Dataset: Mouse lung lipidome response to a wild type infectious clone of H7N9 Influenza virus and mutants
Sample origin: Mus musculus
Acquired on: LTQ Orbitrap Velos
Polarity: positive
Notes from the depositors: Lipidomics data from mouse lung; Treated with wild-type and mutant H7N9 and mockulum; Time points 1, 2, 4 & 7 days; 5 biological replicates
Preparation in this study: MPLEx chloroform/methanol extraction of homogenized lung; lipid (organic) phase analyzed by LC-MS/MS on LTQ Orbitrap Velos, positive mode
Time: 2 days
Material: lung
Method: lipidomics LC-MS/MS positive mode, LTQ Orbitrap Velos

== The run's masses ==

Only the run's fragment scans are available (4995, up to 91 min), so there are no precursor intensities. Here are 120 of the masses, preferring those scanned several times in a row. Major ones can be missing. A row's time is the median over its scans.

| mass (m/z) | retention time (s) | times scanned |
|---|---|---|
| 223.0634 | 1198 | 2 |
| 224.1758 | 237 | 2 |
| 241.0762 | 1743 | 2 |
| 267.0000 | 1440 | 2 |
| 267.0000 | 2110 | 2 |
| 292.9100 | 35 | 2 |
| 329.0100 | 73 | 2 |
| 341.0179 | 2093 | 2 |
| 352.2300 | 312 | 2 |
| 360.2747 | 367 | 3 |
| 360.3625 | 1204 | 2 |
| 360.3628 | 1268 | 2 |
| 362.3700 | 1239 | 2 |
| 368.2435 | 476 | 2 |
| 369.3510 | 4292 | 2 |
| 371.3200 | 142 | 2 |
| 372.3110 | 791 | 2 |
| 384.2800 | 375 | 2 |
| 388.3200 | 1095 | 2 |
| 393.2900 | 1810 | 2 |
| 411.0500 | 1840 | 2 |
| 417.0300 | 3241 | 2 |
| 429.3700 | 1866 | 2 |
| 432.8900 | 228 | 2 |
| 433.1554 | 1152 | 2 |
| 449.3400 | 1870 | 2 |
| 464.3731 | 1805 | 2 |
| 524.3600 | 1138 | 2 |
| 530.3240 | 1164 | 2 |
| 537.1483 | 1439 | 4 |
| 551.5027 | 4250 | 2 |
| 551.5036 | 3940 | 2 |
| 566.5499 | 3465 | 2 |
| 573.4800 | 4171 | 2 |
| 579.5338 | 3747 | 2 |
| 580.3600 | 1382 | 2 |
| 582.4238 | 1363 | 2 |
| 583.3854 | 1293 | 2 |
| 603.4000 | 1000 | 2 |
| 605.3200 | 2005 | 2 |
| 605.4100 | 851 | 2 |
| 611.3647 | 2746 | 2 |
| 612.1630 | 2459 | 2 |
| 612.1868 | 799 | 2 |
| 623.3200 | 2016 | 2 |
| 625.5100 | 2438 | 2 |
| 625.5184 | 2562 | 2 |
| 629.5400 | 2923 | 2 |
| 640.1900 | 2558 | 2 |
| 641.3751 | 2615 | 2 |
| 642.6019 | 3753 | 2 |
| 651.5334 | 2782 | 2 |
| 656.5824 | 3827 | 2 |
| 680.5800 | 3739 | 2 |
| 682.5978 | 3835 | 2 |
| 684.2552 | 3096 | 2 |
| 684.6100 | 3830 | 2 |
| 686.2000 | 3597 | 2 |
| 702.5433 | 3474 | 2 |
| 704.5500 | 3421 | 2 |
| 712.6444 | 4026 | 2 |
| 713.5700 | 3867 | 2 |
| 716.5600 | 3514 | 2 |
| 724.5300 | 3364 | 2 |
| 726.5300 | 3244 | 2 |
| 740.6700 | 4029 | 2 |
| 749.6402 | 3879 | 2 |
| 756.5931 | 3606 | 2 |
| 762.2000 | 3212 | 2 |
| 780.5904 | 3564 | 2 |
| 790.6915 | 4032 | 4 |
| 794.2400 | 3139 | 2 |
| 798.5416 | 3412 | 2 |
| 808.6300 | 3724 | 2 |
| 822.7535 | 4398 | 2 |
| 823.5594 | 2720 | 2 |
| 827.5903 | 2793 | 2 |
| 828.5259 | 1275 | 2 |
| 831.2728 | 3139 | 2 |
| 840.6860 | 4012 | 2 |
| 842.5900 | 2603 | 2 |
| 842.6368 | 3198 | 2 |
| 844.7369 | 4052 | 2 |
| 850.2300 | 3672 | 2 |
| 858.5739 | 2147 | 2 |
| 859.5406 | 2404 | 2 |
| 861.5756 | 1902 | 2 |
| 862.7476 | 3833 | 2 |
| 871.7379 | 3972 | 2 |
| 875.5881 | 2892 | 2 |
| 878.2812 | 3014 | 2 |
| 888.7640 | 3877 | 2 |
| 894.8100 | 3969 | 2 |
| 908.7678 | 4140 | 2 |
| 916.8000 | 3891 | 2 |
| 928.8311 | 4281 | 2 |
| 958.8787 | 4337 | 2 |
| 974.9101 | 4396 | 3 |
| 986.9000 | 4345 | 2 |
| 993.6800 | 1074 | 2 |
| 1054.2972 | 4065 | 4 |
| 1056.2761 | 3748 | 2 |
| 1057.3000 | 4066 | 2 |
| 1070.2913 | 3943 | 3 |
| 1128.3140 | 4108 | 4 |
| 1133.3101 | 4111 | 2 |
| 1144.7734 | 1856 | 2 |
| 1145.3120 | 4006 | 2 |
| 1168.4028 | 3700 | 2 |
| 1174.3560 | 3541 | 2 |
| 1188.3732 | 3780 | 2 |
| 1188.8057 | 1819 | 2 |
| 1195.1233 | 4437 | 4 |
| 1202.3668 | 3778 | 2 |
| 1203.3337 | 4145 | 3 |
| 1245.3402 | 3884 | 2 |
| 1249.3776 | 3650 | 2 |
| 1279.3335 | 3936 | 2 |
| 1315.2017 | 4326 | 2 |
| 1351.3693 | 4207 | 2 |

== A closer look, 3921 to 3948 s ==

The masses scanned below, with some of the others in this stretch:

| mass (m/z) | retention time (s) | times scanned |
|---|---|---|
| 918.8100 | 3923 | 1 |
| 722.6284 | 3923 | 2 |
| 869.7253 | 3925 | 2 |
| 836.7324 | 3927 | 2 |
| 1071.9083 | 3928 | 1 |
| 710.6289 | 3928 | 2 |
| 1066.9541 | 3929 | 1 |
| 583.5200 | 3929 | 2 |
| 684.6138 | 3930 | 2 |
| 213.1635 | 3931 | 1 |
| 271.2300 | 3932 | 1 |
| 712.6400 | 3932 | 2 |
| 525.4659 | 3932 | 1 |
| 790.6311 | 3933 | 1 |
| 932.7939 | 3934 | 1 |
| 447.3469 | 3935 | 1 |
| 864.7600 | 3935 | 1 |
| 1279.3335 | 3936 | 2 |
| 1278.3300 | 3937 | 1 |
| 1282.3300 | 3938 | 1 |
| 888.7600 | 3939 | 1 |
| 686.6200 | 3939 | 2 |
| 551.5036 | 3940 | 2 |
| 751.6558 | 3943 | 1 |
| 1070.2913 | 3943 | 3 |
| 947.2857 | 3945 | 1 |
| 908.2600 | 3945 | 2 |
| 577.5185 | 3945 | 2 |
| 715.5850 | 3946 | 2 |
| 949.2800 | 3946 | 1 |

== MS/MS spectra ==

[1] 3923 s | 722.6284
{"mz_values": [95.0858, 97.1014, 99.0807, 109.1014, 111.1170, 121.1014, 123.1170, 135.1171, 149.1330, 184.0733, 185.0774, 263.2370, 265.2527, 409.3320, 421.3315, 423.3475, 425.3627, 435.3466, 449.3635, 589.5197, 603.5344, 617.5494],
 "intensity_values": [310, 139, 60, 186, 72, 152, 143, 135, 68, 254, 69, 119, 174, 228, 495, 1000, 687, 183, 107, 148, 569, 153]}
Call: [M+NH4]+ of TG 41:2, C44H80O6 (rule-based lipid annotation).
Peaks: 95.0858: C7H11+; 97.1014: C7H13+; 99.0807: C6H11O+; 109.1014: C8H13+; 111.1170: C8H15+; 121.1014: C9H13+; 123.1170: C9H15+; 135.1171: C10H15+; 149.1330: C11H17+; 263.2370: C18H31O+; 265.2527: C18H33O+; 409.3320: C25H45O4+; 421.3315: C26H45O4+; 423.3475: C26H47O4+; 425.3627: C26H49O4+; 435.3466: C27H47O4+; 449.3635: C28H49O4+; 589.5197: C38H69O4+ loss of C6H15NO2; 603.5344: C39H71O4+ loss of C5H13NO2; 617.5494: C40H73O4+ loss of C4H11NO2

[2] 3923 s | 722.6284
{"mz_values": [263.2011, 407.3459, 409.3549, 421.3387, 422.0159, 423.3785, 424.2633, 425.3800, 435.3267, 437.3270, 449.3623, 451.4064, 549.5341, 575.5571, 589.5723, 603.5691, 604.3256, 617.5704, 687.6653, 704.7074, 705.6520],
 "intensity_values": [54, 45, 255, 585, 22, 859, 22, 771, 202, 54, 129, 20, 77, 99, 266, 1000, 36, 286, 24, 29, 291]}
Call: Composition C44H84NO6+; not identified further. This scan alone may not settle the call. (p = 0.96).
Peaks: 263.2011: C17H27O2+; 437.3270: C26H45O5+; 449.3623: C28H49O4+; 575.5571: C42H71+; 589.5723: C43H73+; 603.5691: C40H75O3+ loss of C4H9NO3; 617.5704: C37H77O6+ loss of C7H7N

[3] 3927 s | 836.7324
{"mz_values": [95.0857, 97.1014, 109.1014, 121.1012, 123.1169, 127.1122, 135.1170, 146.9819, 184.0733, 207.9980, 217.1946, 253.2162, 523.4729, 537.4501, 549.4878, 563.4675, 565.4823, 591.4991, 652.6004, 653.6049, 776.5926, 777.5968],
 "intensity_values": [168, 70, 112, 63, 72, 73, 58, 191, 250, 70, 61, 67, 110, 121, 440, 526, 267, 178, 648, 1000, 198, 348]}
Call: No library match. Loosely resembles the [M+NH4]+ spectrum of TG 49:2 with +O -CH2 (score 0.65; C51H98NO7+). Formula: undetermined. By mass alone: 135.1170 C10H15+, 127.1122 C8H15O+, 123.1169 C9H15+, 121.1012 C9H13+, 109.1014 C8H13+, 97.1014 C7H13+, 95.0857 C7H11+.

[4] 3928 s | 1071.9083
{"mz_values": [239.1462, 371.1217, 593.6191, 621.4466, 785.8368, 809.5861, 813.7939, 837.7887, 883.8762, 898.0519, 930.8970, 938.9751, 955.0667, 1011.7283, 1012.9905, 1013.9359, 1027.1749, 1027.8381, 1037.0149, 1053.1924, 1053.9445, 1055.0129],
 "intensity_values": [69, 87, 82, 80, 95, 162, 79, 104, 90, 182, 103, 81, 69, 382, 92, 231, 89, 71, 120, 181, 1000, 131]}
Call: Best ion formula, uncertain: C72H120NaO4+. Another ion of the same compound would help confirm this. Some main peaks are unassigned, so the spectrum may be mixed.

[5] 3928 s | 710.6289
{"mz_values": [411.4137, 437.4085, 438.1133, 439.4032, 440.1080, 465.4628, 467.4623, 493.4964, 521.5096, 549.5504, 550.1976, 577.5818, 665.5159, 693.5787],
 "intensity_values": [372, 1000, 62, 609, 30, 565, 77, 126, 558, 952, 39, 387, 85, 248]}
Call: Composition C43H84NO6+; not identified further. This scan alone may not settle the call.

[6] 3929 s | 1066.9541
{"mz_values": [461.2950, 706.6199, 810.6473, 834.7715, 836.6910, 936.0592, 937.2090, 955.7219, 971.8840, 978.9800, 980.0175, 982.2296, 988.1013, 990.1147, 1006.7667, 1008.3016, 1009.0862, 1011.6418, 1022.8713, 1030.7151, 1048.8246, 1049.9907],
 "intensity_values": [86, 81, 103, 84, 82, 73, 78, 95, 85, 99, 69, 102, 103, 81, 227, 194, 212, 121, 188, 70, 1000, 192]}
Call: Composition C72H124NO4+; not identified further. Another ion of the same compound would help confirm this.

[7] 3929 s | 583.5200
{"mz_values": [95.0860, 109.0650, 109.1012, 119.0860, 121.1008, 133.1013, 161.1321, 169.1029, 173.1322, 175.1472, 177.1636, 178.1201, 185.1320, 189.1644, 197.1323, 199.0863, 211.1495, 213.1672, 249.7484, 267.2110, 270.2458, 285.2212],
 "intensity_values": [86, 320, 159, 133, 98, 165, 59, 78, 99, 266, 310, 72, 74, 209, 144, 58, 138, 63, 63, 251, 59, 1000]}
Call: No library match. Formula candidates: C38H67N2O2+ 0.67. The first would be C38H66N2O2 as [M+H]+. Under C38H67N2O2+: fragments: 285.2212 C20H29O+, 267.2110 C20H27+, 199.0863 C12H11N2O+, 197.1323 C15H17+, 189.1644 C14H21+, 185.1320 C14H17+, 177.1636 C13H21+, 173.1322 C13H17+, 161.1321 C12H17+, 133.1013 C10H13+, 121.1008 C9H13+, 119.0860 C9H11+, 109.1012 C8H13+, 109.0650 C7H9O+, 95.0860 C7H11+.

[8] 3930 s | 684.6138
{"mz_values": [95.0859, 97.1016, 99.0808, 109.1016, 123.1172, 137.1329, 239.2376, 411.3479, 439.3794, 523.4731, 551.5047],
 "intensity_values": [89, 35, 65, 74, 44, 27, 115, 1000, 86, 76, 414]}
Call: triacylglycerol; TG 38:0; C41H78O6; [M+NH4]+.
Peaks: 95.0859: C7H11+; 99.0808: C6H11O+; 109.1016: C8H13+; 123.1172: C9H15+; 239.2376: C16H31O+; 411.3479: C25H47O4+; 439.3794: C27H51O4+; 523.4731: C33H63O4+ loss of C8H19NO2; 551.5047: C35H67O4+ loss of C6H15NO2

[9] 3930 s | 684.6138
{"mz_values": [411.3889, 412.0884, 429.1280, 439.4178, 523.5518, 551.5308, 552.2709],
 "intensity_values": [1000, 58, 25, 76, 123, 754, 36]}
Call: Composition C41H82NO6+; not identified further. This scan alone may not settle the call.

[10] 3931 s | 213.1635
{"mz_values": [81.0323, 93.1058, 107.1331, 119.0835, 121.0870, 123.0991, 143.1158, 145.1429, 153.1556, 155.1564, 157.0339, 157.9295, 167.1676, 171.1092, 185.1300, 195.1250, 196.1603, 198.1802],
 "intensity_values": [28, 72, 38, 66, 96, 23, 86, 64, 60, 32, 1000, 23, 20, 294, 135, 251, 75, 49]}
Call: Best ion formula, uncertain: C16H21+. This scan alone may not settle the call. Some main peaks are unassigned, so the spectrum may be mixed.

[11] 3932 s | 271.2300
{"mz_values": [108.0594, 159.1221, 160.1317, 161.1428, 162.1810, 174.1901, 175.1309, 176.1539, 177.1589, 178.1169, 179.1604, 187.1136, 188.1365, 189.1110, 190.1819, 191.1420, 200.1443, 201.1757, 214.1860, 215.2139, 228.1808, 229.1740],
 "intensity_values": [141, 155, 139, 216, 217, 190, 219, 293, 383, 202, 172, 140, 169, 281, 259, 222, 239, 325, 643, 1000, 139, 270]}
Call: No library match. Formula: undetermined.

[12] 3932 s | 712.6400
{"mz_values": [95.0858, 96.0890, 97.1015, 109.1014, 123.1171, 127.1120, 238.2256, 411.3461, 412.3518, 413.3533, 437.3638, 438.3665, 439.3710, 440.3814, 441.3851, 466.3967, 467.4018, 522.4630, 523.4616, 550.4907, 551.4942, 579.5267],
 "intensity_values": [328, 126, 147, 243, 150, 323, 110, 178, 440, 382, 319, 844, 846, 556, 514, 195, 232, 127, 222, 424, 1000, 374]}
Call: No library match. Formula: undetermined. By mass alone: 127.1120 C8H15O+, 123.1171 C9H15+, 109.1014 C8H13+, 97.1015 C7H13+, 95.0858 C7H11+.

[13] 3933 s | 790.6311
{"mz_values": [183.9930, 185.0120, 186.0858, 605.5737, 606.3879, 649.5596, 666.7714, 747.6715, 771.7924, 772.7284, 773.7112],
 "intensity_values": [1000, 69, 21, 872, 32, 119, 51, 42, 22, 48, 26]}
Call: Best ion formula, uncertain: C44H89NO8P+. (p = 0.83).
Peaks: 183.9930: C7H5O4P+•

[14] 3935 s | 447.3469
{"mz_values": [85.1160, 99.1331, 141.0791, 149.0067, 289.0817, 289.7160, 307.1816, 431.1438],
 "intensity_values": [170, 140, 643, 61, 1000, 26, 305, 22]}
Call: Best ion formula, uncertain: C28H47O4+. This scan alone may not settle the call. Some main peaks are unassigned, so the spectrum may be mixed.

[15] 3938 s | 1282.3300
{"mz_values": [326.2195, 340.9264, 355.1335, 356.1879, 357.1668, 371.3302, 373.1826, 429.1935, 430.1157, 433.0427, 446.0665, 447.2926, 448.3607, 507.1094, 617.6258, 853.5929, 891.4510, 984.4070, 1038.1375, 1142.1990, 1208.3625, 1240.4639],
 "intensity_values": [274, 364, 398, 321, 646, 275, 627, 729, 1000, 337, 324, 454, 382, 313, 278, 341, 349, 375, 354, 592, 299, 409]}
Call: Best ion formula, uncertain: C63H58Cl2N9O17+. (p = 0.89).
Peaks: 1142.1990: C55H42Cl2N7O17+ loss of C8H16N2

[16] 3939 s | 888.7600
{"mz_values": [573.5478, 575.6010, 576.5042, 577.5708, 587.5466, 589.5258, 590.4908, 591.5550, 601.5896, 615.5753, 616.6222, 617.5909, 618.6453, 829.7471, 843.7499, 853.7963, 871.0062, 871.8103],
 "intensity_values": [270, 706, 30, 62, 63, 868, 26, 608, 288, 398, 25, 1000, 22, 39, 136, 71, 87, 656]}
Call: Best ion formula, uncertain: C53H103NNaO7+. Another ion of the same compound would help confirm this. (p = 0.70).
Peaks: 573.5478: C35H73O5+; 601.5896: C39H78NaO2+

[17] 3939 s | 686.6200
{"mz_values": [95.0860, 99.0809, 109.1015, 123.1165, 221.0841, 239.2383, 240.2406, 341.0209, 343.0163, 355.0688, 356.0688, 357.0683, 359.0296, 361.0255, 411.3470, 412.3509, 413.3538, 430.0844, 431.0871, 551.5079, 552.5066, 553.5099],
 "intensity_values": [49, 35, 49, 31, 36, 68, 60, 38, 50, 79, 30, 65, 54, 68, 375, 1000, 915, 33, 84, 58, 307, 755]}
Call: Best ion formula, uncertain: C41H82NO6+. The selected precursor is its M+2 isotope peak.

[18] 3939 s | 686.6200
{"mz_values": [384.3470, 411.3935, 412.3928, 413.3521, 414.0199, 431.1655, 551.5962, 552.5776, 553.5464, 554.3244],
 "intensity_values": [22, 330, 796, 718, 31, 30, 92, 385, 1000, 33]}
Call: Best ion formula, uncertain: C41H82NO6+. The selected precursor is its M+2 isotope peak.

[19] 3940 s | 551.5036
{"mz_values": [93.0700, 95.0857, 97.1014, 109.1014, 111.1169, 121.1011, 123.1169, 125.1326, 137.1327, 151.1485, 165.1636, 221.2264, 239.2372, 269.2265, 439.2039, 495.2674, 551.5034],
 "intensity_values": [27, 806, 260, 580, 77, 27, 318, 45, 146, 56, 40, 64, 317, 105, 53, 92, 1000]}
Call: Composition C35H67O4+; not identified further. (p = 1.00).
Peaks: 95.0857: C7H11+; 97.1014: C7H13+; 109.1014: C8H13+; 111.1169: C8H15+; 123.1169: C9H15+; 125.1326: C9H17+; 137.1327: C10H17+; 151.1485: C11H19+; 165.1636: C12H21+; 221.2264: C16H29+; 239.2372: C16H31O+; 269.2265: C20H29+; 551.5034: C35H67O4+ (precursor)

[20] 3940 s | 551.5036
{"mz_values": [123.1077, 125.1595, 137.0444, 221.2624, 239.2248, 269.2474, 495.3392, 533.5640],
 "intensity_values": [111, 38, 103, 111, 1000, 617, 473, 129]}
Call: Composition C35H67O4+; not identified further. This scan alone may not settle the call.

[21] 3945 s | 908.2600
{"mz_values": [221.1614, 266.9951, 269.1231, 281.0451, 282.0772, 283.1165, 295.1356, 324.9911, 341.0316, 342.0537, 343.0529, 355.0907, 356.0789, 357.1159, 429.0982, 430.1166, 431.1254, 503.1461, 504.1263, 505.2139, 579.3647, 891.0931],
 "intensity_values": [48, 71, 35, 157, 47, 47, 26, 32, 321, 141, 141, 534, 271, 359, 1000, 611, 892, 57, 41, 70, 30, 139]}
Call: Likely siloxane background ion. This scan alone may not settle the call. (p = 0.93)

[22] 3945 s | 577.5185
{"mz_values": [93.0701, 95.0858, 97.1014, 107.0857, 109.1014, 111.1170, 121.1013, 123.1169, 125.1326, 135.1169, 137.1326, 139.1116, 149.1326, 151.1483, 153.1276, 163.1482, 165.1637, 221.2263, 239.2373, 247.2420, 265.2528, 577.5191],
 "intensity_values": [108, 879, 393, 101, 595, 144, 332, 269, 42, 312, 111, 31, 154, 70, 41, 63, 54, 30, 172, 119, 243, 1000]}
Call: Composition C37H69O4+; not identified further. (p = 1.00).
Peaks: 93.0701: C7H9+; 95.0858: C7H11+; 97.1014: C7H13+; 107.0857: C8H11+; 109.1014: C8H13+; 111.1170: C8H15+; 121.1013: C9H13+; 123.1169: C9H15+; 125.1326: C9H17+; 135.1169: C10H15+; 137.1326: C10H17+; 149.1326: C11H17+; 151.1483: C11H19+; 153.1276: C10H17O+; 163.1482: C12H19+; 165.1637: C12H21+; 239.2373: C16H31O+; 247.2420: C18H31+; 265.2528: C18H33O+; 577.5191: C37H69O4+ (precursor)

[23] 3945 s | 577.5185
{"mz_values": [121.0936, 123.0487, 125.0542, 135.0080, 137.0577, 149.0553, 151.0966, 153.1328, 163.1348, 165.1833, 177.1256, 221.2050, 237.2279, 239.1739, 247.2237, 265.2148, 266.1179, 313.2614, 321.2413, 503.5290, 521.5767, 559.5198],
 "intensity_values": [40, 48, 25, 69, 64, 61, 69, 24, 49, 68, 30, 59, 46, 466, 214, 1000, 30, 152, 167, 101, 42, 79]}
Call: Composition C37H69O4+; not identified further. This scan alone may not settle the call.

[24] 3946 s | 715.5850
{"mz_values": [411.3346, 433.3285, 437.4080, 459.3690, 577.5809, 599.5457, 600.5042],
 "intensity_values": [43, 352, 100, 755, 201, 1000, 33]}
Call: Composition C43H80NaO6+; not identified further. This scan alone may not settle the call.

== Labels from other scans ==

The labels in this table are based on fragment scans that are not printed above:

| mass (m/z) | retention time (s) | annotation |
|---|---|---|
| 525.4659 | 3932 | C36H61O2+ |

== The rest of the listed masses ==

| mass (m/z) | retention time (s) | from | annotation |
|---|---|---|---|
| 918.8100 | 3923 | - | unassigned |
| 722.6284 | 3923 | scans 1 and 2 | TG 41:2, C44H80O6 [M+NH4]+ |
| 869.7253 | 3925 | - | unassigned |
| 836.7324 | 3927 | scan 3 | unassigned |
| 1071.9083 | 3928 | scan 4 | tentatively C72H120NaO4+ (the spectrum may be mixed) |
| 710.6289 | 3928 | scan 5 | probably C43H84NO6+ |
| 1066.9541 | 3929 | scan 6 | probably C72H124NO4+ |
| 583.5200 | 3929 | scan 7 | unassigned |
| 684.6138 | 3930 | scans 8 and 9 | TG 38:0, C41H78O6 [M+NH4]+ |
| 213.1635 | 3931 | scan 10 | tentatively C16H21+ (the spectrum may be mixed) |
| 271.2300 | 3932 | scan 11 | unassigned |
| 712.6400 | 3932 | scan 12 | unassigned |
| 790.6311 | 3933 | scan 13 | tentatively C44H89NO8P+ |
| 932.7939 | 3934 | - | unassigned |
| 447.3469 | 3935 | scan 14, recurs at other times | tentatively C28H47O4+ (the spectrum may be mixed) (perhaps background, or a peak's tail) |
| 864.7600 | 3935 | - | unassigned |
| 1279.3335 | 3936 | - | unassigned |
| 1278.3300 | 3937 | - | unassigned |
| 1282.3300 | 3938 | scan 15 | tentatively C63H58Cl2N9O17+ |
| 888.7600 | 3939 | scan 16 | tentatively C53H103NNaO7+ |
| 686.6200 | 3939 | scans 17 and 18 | perhaps an isotope peak of C41H82NO6+ |
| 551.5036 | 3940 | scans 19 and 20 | C35H67O4+ |
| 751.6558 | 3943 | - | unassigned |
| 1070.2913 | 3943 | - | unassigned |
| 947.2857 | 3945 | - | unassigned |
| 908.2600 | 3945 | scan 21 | probably a siloxane background ion |
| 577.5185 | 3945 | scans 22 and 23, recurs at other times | C37H69O4+ (perhaps background, or a peak's tail) |
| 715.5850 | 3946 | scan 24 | probably C43H80NaO6+ |
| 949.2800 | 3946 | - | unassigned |